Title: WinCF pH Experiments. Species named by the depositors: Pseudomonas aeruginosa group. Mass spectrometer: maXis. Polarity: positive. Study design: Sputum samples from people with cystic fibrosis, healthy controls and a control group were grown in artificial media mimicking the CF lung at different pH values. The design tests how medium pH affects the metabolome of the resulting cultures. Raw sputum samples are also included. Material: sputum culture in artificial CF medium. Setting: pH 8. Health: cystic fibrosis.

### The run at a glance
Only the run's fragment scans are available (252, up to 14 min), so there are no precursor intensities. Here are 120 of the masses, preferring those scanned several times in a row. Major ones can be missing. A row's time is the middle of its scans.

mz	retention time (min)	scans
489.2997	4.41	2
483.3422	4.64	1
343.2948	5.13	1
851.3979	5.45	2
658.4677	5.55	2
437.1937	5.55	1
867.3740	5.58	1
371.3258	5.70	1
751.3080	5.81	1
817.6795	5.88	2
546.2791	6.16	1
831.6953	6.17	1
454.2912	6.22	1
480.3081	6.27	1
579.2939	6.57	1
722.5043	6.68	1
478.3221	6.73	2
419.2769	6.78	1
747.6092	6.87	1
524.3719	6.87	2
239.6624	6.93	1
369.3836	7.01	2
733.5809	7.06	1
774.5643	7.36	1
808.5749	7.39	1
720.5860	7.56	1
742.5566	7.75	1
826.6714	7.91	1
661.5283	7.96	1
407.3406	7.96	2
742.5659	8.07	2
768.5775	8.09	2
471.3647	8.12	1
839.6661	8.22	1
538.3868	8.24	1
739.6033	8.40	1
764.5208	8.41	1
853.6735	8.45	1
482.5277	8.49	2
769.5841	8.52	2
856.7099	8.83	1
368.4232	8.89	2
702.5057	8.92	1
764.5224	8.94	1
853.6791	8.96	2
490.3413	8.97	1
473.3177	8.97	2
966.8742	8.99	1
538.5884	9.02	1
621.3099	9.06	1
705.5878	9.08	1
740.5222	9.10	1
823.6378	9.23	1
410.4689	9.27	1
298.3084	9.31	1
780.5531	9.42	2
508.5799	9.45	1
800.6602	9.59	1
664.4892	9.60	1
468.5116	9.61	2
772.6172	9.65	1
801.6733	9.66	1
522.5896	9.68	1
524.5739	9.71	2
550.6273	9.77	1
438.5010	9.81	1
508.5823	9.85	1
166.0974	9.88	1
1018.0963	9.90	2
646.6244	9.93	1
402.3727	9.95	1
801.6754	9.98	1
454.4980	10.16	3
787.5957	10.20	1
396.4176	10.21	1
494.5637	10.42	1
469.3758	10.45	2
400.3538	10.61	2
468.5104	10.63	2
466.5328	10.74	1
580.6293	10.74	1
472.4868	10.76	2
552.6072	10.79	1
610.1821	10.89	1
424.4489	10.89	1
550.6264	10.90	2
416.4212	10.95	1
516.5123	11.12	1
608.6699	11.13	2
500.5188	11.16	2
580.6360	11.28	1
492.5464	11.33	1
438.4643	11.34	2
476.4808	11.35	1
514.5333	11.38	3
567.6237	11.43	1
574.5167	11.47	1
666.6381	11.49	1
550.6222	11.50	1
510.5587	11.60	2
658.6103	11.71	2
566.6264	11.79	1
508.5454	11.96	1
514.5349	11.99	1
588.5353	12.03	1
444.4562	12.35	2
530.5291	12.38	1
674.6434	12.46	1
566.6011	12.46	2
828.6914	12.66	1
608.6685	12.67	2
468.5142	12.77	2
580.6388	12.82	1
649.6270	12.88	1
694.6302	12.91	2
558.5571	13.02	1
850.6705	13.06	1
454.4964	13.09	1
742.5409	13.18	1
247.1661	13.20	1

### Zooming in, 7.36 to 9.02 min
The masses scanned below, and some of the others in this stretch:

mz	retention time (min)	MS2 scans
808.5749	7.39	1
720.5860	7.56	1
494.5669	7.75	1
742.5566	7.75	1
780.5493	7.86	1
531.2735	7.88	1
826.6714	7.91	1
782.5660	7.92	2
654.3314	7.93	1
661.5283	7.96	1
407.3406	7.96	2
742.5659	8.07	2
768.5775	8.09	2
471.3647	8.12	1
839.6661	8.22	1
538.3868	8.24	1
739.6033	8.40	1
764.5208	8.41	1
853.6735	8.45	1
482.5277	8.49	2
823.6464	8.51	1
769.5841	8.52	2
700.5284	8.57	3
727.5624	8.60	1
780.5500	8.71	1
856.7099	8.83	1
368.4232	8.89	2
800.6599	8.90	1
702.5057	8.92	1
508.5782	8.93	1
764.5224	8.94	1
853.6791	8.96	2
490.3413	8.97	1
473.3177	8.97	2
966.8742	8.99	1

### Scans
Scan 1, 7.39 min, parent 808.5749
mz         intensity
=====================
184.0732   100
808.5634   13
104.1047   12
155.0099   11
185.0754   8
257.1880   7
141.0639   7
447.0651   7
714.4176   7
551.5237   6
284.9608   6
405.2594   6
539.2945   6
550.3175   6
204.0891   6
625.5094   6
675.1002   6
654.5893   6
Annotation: C42H83NO11P+; most likely C42H82NO11P as [M+H]+. No structure assigned. This scan alone may not settle the call.
Peaks: m/z 155.0099 C3H8O5P+; m/z 184.0732 C5H15NO4P+; m/z 257.1880 C18H25O+; m/z 405.2594 C31H33+; m/z 539.2945 C25H48O10P+; m/z 808.5634 precursor
Ranked candidates: 27% CCCCCCCCCCCCCCCC(=O)OCC(COP(=O)([O-])OCC[N+](C)(C)C)OC(=O)CCCCCCCC1OOC(CCCCCCCC)O1 as [M+H]+; 6% CCCCCCCCCCCCCCCC(=O)OCC(COP(=O)(O)OCC[N+](C)(C)C)OC(=O)CCCCCCCC1OOOC1CCCCCCCC as [M]+; 67% something else

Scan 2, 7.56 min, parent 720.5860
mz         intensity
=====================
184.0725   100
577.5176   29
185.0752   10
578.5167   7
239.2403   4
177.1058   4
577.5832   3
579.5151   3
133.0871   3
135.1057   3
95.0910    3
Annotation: Level 3: PC O-32:0 | C40H82NO7P | [M+H]+.
Peaks: m/z 184.0725 C5H15NO4P+; m/z 577.5176 C37H69O4+

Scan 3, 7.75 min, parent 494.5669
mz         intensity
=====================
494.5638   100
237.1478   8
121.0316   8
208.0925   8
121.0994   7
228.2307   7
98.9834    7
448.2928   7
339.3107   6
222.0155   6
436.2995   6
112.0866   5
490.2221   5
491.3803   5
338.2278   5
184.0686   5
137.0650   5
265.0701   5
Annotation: Tentative composition C34H72N+. This scan alone may not settle the call.

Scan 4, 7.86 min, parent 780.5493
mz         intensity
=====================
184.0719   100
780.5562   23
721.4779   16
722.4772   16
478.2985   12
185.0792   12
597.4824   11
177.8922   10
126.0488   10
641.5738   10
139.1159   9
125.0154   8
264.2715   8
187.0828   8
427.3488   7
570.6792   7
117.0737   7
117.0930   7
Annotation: Probably PC 36:5, C44H78NO8P, as [M+H]+.
Peaks: m/z 184.0719 C5H15NO4P+; m/z 721.4779 C41H70O8P+ (C3H9N lost); m/z 722.4772 C40H69NO8P+ (C4H10 lost); m/z 780.5562 precursor

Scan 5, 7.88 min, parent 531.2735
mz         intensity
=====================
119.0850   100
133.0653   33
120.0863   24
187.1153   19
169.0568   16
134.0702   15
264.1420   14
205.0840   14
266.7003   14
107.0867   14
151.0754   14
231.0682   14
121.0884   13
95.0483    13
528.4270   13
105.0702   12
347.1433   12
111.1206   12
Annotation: Small ions: 119.0850 C9H11+, 105.0702 C8H9+.

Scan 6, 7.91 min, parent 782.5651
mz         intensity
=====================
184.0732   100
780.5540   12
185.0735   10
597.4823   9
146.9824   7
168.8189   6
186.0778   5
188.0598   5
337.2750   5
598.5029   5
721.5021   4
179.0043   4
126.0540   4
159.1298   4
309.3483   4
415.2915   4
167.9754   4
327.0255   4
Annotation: Probably PC 36:4, C44H80NO8P, as [M+H]+.
Peaks: m/z 184.0732 C5H15NO4P+; m/z 337.2750 C21H37O3+; m/z 597.4823 C32H70O7P+

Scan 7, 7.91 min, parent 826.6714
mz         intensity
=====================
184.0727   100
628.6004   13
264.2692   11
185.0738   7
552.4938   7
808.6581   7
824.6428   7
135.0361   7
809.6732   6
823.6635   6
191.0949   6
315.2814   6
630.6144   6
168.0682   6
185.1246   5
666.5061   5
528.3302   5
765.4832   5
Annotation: Level 3: PC O-40:3 | C48H92NO7P | [M+H]+.
Peaks: m/z 184.0727 C5H15NO4P+; m/z 264.2692 C18H34N+; m/z 628.6004 C42H78NO2+; m/z 630.6144 C42H80NO2+; m/z 808.6581 C48H91NO6P+ (H2O lost)

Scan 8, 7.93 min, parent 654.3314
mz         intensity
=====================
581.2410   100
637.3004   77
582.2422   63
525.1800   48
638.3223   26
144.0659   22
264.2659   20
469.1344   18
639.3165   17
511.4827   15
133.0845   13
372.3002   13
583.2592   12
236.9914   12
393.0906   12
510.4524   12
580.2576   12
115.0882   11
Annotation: Tentative composition C33H54NO8P2+. This spectrum alone may not be enough to confirm it.
Peaks: m/z 236.9914 C3H11O8P2+; m/z 393.0906 C18H21NO5P2+•; m/z 525.1800 C25H35O8P2+; m/z 580.2576 C29H44NO7P2+ (C4H10O lost); m/z 581.2410 C29H43O8P2+ (C4H11N lost); m/z 583.2592 C29H45O8P2+ (C4H9N lost); m/z 637.3004 C33H51O8P2+ (NH3 lost)

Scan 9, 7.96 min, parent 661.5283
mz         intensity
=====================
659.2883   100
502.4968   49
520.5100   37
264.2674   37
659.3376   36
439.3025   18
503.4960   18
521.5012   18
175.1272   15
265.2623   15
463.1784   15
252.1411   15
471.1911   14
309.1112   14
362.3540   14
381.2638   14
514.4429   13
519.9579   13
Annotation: Tentative composition C36H74N2O6P+.

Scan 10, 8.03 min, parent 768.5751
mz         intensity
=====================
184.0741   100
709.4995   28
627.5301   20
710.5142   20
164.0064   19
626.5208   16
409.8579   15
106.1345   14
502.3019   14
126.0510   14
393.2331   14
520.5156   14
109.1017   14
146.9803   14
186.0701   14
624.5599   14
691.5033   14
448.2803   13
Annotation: Tentative composition C40H83NO10P+.

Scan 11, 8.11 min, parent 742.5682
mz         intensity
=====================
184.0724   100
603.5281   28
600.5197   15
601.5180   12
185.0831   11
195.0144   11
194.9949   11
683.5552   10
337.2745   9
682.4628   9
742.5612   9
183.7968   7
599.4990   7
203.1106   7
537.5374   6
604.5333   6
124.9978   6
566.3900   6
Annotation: Tentative composition C40H82NNaO7P+. Another ion of the same compound would help confirm this.
Peaks: m/z 185.0831 C12H11NO+•; m/z 337.2745 C21H37O3+

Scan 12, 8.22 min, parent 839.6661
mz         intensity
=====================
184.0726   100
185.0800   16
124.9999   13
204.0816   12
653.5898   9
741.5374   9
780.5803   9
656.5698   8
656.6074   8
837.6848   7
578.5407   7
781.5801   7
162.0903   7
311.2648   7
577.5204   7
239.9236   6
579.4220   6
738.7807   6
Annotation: Probably PC O-40:5, C48H88NO7P, as [M+NH4]+.
Peaks: m/z 124.9999 C2H6O4P+; m/z 162.0903 C10H12NO+; m/z 184.0726 C5H15NO4P+; m/z 185.0800 C9H13O4+; m/z 204.0816 C15H10N+; m/z 656.6074 C40H83NO3P+; m/z 781.5801 C44H82N2O7P+ (C4H10 lost)

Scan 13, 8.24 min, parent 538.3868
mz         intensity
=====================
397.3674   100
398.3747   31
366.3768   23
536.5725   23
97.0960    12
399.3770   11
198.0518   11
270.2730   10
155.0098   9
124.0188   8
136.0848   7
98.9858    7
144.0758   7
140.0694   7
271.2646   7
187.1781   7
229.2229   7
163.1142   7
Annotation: Fragments are those of a lysophosphatidylethanolamine. Mass fits LPE 22:0, C27H56NO7P, as [M+H]+.
Peaks: m/z 140.0694 C7H10NO2+; m/z 155.0098 C3H8O5P+; m/z 198.0518 C5H13NO5P+; m/z 271.2646 C17H35O2+; m/z 397.3674 C25H49O3+

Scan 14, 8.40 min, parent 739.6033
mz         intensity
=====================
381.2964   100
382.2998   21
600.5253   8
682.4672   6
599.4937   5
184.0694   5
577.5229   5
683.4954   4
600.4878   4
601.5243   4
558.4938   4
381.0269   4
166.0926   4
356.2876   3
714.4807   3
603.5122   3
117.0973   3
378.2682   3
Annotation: The ion is C42H84NaO8+. This scan alone may not settle the call.
Peaks: m/z 381.2964 C21H42NaO4+

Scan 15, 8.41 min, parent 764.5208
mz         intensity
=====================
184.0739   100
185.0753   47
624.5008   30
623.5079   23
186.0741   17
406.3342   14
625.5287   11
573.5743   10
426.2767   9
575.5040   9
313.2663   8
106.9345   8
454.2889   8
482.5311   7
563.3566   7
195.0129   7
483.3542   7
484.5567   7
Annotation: Tentative composition C43H75NO8P+. Class: Glycerophospholipids.
Peaks: m/z 184.0739 C5H15NO4P+; m/z 426.2767 C23H41NO4P+; m/z 482.5311 C32H68NO+; m/z 575.5040 C37H67O4+; m/z 624.5008 C40H66NO4+

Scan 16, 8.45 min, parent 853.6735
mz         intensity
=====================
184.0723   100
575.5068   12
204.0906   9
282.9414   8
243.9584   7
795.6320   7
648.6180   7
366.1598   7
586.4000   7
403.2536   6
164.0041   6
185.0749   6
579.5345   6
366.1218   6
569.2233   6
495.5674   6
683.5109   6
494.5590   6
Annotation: Tentative composition C49H94N2O7P+.
Peaks: m/z 184.0723 C5H15NO4P+; m/z 683.5109 C38H72N2O6P+; m/z 795.6320 C46H88N2O6P+ (C3H6O lost)

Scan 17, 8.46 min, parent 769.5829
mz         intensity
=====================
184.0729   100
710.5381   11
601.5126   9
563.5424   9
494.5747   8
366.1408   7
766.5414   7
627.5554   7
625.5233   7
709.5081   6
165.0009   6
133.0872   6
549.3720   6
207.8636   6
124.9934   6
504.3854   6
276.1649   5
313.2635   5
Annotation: Tentative composition C43H82N2O7P+. Another ion of the same compound would help confirm this.
Peaks: m/z 184.0729 C5H15NO4P+; m/z 710.5381 C40H75N2O6P+•

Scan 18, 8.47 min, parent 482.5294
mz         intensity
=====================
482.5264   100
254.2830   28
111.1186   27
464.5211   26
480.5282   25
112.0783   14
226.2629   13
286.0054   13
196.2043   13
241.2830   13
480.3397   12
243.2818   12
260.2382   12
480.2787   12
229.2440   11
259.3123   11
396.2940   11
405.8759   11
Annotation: Tentative composition C32H68NO+. This scan alone may not settle the call. Much of the strong signal is not assigned to this ion.

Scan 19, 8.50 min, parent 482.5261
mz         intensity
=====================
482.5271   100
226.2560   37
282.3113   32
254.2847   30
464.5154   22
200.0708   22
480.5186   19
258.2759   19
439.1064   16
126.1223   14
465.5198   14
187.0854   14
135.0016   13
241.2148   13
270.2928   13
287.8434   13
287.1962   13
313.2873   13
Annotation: Tentative composition C32H68NO+. This scan alone may not settle the call. Much of the strong signal is not assigned to this ion.

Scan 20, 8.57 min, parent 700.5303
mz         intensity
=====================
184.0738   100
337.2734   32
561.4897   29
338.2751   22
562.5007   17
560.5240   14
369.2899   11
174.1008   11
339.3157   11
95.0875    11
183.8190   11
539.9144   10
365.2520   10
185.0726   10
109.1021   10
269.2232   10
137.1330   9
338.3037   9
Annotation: Tentative composition C39H75NO7P+. Class: Glycerophospholipids. This scan alone may not settle the call.
Peaks: m/z 109.1021 C8H13+; m/z 137.1330 C10H17+; m/z 184.0738 C5H15NO4P+; m/z 337.2734 C21H37O3+; m/z 338.3037 C21H40NO2+; m/z 561.4897 C36H65O4+

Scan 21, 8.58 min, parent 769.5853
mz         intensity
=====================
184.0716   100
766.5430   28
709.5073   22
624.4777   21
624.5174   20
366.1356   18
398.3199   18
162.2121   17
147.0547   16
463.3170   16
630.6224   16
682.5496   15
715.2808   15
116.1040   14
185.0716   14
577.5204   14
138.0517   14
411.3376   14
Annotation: A weak lead: SM 38:4;O3, C43H81N2O7P, [M+H]+.
Peaks: m/z 147.0547 C8H7N2O+; m/z 624.4777 C36H67NO5P+; m/z 682.5496 C40H77NO5P+ (C3H5NO2 lost); m/z 709.5073 C40H72NO7P+•

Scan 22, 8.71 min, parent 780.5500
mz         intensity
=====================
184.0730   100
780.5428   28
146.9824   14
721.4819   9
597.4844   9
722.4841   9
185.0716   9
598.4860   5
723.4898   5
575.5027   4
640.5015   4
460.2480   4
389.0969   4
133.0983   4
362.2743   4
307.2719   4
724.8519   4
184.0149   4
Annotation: Tentative composition C42H80NNaO8P+. Class: Glycerophospholipids.
Peaks: m/z 146.9824 C2H5NaO4P+; m/z 460.2480 C22H39NO7P+; m/z 721.4819 C39H71NaO8P+ (C3H9N lost); m/z 723.4898 C39H73NaO8P+ (C3H7N lost); m/z 780.5428 precursor

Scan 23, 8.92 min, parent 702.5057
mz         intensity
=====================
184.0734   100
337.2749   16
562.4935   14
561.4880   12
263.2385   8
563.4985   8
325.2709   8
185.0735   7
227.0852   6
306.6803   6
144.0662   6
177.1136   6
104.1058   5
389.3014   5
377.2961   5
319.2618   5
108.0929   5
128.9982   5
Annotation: Tentative composition C38H73NO8P+.
Peaks: m/z 104.1058 C5H14NO+; m/z 144.0662 C6H10NO3+; m/z 184.0734 C5H15NO4P+; m/z 227.0852 C18H11+; m/z 319.2618 C21H35O2+; m/z 337.2749 C21H37O3+; m/z 561.4880 C36H65O4+; m/z 562.4935 C32H69NO4P+

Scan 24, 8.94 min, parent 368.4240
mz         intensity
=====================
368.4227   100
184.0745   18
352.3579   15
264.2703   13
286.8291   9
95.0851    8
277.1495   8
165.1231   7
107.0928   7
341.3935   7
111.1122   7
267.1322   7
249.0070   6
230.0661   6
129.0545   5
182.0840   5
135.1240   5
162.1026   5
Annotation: Small ions: 165.1231 C6H17N2O3+, 95.0851 C7H11+.

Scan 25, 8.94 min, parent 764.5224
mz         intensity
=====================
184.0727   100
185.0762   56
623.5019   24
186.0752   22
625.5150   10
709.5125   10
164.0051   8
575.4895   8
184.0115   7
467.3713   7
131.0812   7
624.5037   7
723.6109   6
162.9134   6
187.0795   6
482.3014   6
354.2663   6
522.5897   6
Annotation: The ion is C43H75NO8P+. Class: Glycerophospholipids.
Peaks: m/z 184.0727 C5H15NO4P+; m/z 467.3713 C28H51O5+; m/z 482.3014 C26H45NO5P+; m/z 623.5019 C41H67O4+; m/z 625.5150 C41H69O4+; m/z 709.5125 C41H74O7P+ (C2HNO lost)

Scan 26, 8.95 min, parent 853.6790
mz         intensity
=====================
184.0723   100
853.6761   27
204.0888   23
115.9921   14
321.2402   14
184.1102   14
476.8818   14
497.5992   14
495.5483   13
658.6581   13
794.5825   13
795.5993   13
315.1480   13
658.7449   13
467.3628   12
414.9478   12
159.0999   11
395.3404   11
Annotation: Tentative composition C49H94N2O7P+.
Peaks: m/z 184.0723 C5H15NO4P+; m/z 184.1102 C6H19NO3P+; m/z 204.0888 C11H12N2O2+•; m/z 321.2402 C20H33O3+; m/z 495.5483 C34H71O+; m/z 795.5993 C45H84N2O7P+ (C4H10 lost); m/z 853.6761 precursor

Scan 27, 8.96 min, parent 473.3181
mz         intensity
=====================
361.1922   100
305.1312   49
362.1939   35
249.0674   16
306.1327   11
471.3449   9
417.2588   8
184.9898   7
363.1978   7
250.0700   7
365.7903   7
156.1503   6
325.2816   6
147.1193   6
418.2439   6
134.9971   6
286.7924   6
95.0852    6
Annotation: C29H46O3P+; most likely C29H45O3P as [M+H]+. No structure assigned. Class: Benzene and substituted derivatives. This scan alone may not settle the call.
Peaks: m/z 95.0852 C7H11+; m/z 249.0674 C13H14O3P+; m/z 305.1312 C17H22O3P+; m/z 361.1922 C21H30O3P+
Ranked candidates for C29H45O3P [M+H]+: 22% CC(C)(C)c1ccc(OP(C)(=O)Oc2ccc(C(C)(C)C)cc2C(C)(C)C)c(C(C)(C)C)c1; 12% bis(2,4-ditert-butylphenyl) methyl phosphite, COP(Oc1ccc(C(C)(C)C)cc1C(C)(C)C)Oc1ccc(C(C)(C)C)cc1C(C)(C)C; 10% Cc1cc(C(C)(C)C)c(OP(O)Oc2ccc(C(C)(C)C)cc2C(C)(C)C)c(C(C)(C)C)c1; 56% something else

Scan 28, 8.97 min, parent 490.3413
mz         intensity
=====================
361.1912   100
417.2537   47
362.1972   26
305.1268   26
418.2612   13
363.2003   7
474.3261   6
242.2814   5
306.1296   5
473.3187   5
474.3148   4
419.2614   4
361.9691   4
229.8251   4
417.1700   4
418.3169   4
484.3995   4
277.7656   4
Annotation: Appears at about the same time as scan 27, and the two masses fit one molecule, C29H45O3P, as [M+H]+ there and [M+NH4]+ here. From this scan alone: Tentative composition C31H44N3O2+. This scan alone may not settle the call.
Peaks: m/z 305.1268 C19H17N2O2+; m/z 361.1912 C23H25N2O2+; m/z 417.2537 C27H33N2O2+ (C4H11N lost); m/z 418.2612 C27H34N2O2+•; m/z 473.3187 C31H41N2O2+ (NH3 lost)

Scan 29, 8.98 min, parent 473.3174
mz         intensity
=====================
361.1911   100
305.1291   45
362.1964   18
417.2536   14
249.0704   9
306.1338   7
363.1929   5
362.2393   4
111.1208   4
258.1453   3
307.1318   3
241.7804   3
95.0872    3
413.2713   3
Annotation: C29H46O3P+; most likely C29H45O3P as [M+H]+. No structure assigned. Class: Benzene and substituted derivatives.
Peaks: m/z 305.1291 C17H22O3P+; m/z 361.1911 C21H30O3P+; m/z 417.2536 C25H38O3P+ (C4H8 lost)
Ranked candidates for C29H45O3P [M+H]+: 25% CC(C)(C)c1ccc(OP(C)(=O)Oc2ccc(C(C)(C)C)cc2C(C)(C)C)c(C(C)(C)C)c1; 14% bis(2,4-ditert-butylphenyl) methyl phosphite, COP(Oc1ccc(C(C)(C)C)cc1C(C)(C)C)Oc1ccc(C(C)(C)C)cc1C(C)(C)C; 11% Cc1cc(C(C)(C)C)c(OP(O)Oc2ccc(C(C)(C)C)cc2C(C)(C)C)c(C(C)(C)C)c1; 50% something else

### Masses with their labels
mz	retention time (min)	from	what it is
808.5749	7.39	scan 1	probably C42H82NO11P [M+H]+
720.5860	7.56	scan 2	PC O-32:0, C40H82NO7P [M+H]+
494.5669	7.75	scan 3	tentatively C34H72N+
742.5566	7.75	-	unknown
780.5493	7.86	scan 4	likely PC 36:5, C44H78NO8P [M+H]+
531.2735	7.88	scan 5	unknown
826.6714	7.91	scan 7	PC O-40:3, C48H92NO7P [M+H]+
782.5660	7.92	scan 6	likely PC 36:4, C44H80NO8P [M+H]+
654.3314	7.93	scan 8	tentatively C33H54NO8P2+
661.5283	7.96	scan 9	tentatively C36H74N2O6P+
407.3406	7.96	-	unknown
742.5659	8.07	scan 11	tentatively C40H82NNaO7P+
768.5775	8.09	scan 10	tentatively C40H83NO10P+
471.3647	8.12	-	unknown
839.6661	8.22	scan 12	likely PC O-40:5, C48H88NO7P [M+NH4]+
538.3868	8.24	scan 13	LPE 22:0, C27H56NO7P [M+H]+
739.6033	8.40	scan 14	probably C42H84NaO8+
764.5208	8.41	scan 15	tentatively C43H75NO8P+
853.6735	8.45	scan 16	tentatively C49H94N2O7P+
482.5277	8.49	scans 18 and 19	tentatively C32H68NO+ (the spectrum may be mixed)
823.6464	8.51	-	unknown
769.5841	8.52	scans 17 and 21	tentatively SM 38:4;O3, C43H81N2O7P [M+H]+
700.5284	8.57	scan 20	tentatively C39H75NO7P+
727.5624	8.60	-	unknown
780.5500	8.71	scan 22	tentatively C42H80NNaO8P+
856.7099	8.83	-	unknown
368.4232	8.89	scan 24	unknown
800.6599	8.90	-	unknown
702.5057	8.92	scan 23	tentatively C38H73NO8P+
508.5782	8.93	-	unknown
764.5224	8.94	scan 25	C43H75NO8P+
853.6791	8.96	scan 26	tentatively C49H94N2O7P+
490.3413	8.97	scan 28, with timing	tentatively C31H44N3O2+, though it may just be [M+NH4]+ of the molecule that gives 473.3177 (C29H45O3P)
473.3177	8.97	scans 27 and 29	probably C29H45O3P [M+H]+
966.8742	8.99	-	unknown